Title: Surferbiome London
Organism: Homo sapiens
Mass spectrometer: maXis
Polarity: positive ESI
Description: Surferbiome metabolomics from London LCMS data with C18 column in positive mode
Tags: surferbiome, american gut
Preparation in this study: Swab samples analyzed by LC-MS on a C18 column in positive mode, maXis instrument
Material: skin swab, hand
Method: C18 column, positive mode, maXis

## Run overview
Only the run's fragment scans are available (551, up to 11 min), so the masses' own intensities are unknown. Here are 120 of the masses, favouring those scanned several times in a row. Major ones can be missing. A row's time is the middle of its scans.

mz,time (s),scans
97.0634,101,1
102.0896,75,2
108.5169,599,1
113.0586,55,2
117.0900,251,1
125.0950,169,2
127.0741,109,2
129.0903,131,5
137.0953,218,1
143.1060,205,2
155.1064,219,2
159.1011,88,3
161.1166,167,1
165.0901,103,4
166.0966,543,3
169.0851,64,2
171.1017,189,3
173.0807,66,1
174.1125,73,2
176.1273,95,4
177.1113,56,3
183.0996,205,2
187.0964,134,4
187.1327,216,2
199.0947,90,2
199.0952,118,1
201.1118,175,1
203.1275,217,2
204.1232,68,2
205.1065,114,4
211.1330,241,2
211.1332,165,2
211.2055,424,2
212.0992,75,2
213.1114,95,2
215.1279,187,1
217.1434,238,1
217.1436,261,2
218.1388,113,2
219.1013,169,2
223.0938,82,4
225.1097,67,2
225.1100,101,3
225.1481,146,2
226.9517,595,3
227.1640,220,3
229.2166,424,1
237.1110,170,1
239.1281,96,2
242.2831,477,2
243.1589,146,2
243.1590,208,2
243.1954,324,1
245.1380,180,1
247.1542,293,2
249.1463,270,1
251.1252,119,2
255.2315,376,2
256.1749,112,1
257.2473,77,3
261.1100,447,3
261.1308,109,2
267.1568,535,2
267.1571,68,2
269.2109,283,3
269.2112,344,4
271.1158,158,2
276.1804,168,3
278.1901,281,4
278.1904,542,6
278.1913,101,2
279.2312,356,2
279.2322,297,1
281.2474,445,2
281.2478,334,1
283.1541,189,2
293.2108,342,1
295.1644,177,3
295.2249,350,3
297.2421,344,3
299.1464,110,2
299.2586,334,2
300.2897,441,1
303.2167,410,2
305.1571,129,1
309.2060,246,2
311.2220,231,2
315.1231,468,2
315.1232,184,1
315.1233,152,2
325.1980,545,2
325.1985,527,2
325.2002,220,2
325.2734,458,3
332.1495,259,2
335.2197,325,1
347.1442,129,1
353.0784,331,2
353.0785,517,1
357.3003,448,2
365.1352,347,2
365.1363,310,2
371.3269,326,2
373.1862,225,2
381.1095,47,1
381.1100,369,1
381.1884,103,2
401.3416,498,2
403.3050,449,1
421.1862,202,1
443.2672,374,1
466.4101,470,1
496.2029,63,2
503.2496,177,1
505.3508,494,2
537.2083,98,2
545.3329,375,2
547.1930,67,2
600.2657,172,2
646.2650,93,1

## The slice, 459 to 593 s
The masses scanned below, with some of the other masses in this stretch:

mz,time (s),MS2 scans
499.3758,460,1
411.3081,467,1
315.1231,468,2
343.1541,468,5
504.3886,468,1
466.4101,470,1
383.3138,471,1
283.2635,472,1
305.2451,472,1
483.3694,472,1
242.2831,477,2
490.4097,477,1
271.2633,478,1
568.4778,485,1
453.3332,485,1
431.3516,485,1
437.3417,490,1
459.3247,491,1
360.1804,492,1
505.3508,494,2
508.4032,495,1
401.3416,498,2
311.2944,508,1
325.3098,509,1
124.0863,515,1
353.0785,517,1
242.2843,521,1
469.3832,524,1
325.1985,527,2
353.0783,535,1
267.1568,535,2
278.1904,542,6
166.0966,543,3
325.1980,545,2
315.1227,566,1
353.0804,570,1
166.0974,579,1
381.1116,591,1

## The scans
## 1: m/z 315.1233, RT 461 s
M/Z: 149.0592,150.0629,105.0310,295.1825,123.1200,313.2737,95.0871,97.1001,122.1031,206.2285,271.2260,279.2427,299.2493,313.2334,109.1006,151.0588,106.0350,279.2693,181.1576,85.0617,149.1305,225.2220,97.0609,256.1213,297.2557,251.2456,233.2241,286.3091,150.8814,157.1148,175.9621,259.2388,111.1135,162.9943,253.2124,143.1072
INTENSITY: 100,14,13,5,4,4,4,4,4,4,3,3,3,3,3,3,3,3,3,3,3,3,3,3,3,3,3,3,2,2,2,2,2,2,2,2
C18H19O5+; most likely C18H18O5 as [M+H]+. No structure assigned. A better scan would help confirm this. Estimated probability 0.74.
Chance of each structure for C18H18O5 [M+H]+:
Diethylene glycol dibenzoate, O=C(OCCOCCOC(=O)c1ccccc1)c1ccccc1, p=0.17
none of these, p=0.83

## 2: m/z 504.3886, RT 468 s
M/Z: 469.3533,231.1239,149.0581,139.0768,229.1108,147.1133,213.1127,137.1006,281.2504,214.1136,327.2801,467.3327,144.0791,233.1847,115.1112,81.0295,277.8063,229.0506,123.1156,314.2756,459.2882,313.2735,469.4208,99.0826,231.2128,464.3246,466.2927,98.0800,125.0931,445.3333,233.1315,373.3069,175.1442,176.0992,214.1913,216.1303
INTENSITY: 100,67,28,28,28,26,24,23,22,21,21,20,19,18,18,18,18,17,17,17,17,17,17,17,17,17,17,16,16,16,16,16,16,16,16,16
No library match. No confident formula. By mass alone: 123.1156 C9H15+.

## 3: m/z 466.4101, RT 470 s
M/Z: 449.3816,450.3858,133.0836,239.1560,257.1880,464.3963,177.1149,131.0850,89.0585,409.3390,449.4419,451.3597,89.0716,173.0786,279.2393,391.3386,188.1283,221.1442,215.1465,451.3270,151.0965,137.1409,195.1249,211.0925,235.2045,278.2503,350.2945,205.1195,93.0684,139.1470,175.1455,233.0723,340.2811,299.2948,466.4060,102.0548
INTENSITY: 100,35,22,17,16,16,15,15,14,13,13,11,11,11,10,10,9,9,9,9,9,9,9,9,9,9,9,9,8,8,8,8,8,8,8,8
The ion is C25H56NO6+. A better scan would help confirm this.

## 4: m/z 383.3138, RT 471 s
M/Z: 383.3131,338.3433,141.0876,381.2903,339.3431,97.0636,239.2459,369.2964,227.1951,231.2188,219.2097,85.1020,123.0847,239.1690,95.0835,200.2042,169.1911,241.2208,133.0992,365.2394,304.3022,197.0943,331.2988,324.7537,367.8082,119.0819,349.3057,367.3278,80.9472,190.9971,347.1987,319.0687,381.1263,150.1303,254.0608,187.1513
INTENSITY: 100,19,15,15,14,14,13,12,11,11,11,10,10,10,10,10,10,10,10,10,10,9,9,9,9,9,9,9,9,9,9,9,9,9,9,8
Best ion formula, uncertain: C21H44NaO4+. This ion alone may not settle the call.

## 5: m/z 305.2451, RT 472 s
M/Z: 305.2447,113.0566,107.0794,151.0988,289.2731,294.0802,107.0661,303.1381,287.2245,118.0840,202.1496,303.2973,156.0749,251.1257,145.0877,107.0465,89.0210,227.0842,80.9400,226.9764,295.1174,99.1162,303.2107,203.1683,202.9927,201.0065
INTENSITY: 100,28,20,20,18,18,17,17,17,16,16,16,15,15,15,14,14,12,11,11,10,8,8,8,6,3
The ion is C18H34NaO2+. This ion alone may not settle the call. Some main peaks are unassigned, so the spectrum may be mixed.

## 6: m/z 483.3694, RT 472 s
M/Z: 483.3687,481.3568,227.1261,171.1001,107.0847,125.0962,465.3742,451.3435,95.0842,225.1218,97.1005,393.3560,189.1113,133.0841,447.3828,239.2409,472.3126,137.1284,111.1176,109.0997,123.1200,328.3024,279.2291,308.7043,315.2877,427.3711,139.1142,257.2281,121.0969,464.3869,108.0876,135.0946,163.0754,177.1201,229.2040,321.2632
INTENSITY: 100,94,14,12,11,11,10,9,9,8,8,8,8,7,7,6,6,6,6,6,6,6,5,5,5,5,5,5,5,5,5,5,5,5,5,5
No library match. No confident formula. By mass alone: 125.0962 C8H13O+, 107.0847 C8H11+, 97.1005 C7H13+.

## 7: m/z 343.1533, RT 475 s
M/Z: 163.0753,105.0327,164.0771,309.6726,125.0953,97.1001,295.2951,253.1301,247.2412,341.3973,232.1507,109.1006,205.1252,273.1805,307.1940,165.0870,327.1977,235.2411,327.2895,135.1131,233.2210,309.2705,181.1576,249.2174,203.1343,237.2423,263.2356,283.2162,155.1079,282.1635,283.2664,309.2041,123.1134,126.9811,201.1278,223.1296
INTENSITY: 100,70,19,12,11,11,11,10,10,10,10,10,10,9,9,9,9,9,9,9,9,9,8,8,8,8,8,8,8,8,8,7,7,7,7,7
Fragment formulas: 163.0753 C10H11O2+, 125.0953 C8H13O+, 105.0327 C7H5O+. Likely Di(propylene glycol) dibenzoate, CC(COCC(C)OC(=O)c1ccccc1)OC(=O)c1ccccc1 or a close isomer (C20H22O5, [M+H]+). Estimated probability 0.74.
Chance of each structure for C20H22O5 [M+H]+:
Di(propylene glycol) dibenzoate, CC(COCC(C)OC(=O)c1ccccc1)OC(=O)c1ccccc1, p=0.43
2-(2-benzoyloxypropoxy)propyl benzoate, CC(COC(=O)c1ccccc1)OCC(C)OC(=O)c1ccccc1, p=0.21
3-(3-benzoyloxypropoxy)propyl benzoate, O=C(OCCCOCCCOC(=O)c1ccccc1)c1ccccc1, p=0.10
none of these, p=0.26

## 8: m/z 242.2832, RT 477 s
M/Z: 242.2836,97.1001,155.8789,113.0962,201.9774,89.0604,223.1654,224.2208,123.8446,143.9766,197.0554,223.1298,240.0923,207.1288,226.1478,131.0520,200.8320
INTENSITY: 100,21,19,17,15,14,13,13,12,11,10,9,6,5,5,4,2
Best ion formula, uncertain: C16H36N+. A better scan would help confirm this.

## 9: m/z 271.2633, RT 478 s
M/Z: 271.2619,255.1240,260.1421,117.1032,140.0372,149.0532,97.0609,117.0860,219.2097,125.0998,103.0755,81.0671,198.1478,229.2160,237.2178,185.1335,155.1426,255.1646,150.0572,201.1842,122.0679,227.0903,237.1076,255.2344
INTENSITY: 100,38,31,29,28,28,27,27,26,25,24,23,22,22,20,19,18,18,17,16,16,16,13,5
Best ion formula, uncertain: C17H35O2+. Some main peaks are unassigned, so the spectrum may be mixed.

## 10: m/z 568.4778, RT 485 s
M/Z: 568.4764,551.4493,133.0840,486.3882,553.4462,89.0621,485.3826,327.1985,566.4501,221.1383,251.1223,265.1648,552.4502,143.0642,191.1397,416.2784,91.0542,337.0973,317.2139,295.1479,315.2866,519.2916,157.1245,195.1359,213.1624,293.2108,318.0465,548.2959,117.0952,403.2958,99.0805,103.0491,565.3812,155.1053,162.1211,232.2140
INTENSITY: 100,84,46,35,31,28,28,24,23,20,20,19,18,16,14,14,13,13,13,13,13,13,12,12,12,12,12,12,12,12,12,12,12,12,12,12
Best ion formula, uncertain: C30H66NO8+. Some main peaks are unassigned, so the spectrum may be mixed.

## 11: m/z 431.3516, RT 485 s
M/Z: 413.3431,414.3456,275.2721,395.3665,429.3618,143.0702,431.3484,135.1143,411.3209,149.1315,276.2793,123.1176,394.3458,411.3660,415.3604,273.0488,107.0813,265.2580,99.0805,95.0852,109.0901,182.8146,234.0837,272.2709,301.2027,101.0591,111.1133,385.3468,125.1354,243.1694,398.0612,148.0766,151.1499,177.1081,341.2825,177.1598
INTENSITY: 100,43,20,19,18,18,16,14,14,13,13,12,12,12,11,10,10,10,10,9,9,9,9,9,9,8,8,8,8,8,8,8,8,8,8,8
The ion is C28H47O3+.

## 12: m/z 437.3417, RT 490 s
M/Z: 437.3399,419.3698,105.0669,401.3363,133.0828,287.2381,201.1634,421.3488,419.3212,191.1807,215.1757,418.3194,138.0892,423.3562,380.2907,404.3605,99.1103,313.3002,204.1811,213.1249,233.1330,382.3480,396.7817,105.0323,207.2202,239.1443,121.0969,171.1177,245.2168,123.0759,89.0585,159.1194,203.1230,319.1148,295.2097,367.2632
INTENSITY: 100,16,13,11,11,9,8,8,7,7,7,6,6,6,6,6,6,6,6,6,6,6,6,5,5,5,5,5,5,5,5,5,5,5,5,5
Best ion formula, uncertain: C30H45O2+. A better scan would help confirm this.

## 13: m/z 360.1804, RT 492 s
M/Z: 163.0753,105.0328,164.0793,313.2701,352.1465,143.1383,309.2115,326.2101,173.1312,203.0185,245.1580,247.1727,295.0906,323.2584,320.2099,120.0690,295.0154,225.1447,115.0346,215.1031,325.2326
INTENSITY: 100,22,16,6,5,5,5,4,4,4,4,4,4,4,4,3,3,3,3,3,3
Likely Di(propylene glycol) dibenzoate, CC(COCC(C)OC(=O)c1ccccc1)OC(=O)c1ccccc1 or a close isomer (C20H22O5, [M+NH4]+). Estimated probability 0.79. Class: Benzene and substituted derivatives. A better scan would help confirm this.
Chance of each structure for C20H22O5 [M+NH4]+:
Di(propylene glycol) dibenzoate, CC(COCC(C)OC(=O)c1ccccc1)OC(=O)c1ccccc1, p=0.46
2-(2-benzoyloxypropoxy)propyl benzoate, CC(COC(=O)c1ccccc1)OCC(C)OC(=O)c1ccccc1, p=0.19
2-(1-benzoyloxypropan-2-yloxy)propyl benzoate, CC(COC(=O)c1ccccc1)OC(C)COC(=O)c1ccccc1, p=0.09
3-(3-benzoyloxypropoxy)propyl benzoate, O=C(OCCCOCCCOC(=O)c1ccccc1)c1ccccc1, p=0.08
none of these, p=0.18

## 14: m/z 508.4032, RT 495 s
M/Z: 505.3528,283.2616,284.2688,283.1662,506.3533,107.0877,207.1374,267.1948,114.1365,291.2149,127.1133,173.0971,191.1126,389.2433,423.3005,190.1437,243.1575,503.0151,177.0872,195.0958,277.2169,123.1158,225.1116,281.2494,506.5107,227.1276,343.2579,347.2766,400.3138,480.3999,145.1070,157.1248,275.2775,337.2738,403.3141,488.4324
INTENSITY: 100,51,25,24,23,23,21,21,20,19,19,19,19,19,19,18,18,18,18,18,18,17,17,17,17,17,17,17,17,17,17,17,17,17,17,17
Best ion formula, uncertain: C30H54NO5+. A better scan would help confirm this. Some main peaks are unassigned, so the spectrum may be mixed.

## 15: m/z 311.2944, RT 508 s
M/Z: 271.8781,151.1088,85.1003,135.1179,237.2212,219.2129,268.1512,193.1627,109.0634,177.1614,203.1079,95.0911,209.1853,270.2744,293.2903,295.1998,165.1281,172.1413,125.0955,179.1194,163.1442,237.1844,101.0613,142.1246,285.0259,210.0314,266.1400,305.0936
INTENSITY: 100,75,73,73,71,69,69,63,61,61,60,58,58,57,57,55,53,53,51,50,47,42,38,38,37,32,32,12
Assigned product ions: 237.2212 C16H29O+, 109.0634 C7H9O+, 85.1003 C6H13+. Best ion formula, uncertain: C20H39O2+. Some main peaks are unassigned, so the spectrum may be mixed.

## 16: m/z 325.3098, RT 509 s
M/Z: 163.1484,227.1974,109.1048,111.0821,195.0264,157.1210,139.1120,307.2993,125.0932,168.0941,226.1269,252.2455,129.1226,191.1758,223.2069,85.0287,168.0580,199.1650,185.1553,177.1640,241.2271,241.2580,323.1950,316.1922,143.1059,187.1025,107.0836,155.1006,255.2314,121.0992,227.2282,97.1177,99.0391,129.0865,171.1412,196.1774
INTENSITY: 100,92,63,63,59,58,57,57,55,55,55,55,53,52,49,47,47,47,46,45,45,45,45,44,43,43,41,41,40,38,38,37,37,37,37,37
Best ion formula, uncertain: C21H41O2+. Some main peaks are unassigned, so the spectrum may be mixed.

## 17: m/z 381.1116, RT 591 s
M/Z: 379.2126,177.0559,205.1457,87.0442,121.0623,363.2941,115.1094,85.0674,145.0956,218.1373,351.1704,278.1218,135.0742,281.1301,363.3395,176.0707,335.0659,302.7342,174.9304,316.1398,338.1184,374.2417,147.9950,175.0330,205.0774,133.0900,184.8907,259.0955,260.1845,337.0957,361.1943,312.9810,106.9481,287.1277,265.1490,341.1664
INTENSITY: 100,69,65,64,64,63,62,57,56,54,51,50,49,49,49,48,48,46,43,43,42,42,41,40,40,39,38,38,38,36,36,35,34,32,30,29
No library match. No confident formula. Precursor loses C6H8O6 to 205.0774. By mass alone: 145.0956 C6H13N2O2+, 87.0442 C4H7O2+.

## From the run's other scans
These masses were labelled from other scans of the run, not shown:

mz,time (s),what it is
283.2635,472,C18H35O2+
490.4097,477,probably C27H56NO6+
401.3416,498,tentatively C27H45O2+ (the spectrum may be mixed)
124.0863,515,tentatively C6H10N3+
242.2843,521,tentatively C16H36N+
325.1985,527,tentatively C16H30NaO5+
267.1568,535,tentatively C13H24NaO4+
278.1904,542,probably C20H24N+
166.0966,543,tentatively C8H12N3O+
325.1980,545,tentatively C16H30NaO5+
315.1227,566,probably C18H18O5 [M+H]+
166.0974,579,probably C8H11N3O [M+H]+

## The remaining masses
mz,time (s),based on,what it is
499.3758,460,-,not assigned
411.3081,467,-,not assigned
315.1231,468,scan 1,probably C18H18O5 [M+H]+
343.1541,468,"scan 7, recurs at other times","likely Di(propylene glycol) dibenzoate or an isomer, C20H22O5 [M+H]+, usually a lab contaminant (perhaps background, or a peak's tail)"
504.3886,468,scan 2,not assigned
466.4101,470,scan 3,probably C25H56NO6+
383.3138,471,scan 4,tentatively C21H44NaO4+
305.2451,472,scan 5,probably C18H34NaO2+ (the spectrum may be mixed)
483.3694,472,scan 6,not assigned
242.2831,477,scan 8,tentatively C16H36N+
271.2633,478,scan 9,tentatively C17H35O2+ (the spectrum may be mixed)
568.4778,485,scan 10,tentatively C30H66NO8+ (the spectrum may be mixed)
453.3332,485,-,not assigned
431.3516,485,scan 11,probably C28H47O3+
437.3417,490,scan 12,tentatively C30H45O2+
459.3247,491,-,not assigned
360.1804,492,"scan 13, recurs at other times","likely Di(propylene glycol) dibenzoate or an isomer, C20H22O5 [M+NH4]+, usually a lab contaminant (perhaps background, or a peak's tail)"
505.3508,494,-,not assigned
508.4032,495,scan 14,tentatively C30H54NO5+ (the spectrum may be mixed)
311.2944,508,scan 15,tentatively C20H39O2+ (the spectrum may be mixed)
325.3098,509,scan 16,tentatively C21H41O2+ (the spectrum may be mixed)
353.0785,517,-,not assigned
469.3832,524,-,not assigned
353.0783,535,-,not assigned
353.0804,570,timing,probably [M+K]+ of the molecule that gives 315.1227 (C18H18O5)
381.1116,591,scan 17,not assigned

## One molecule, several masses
- At 566 s, 2 masses probably come from one molecule, C18H18O5: 315.1227 [M+H]+ and 353.0804 [M+K]+.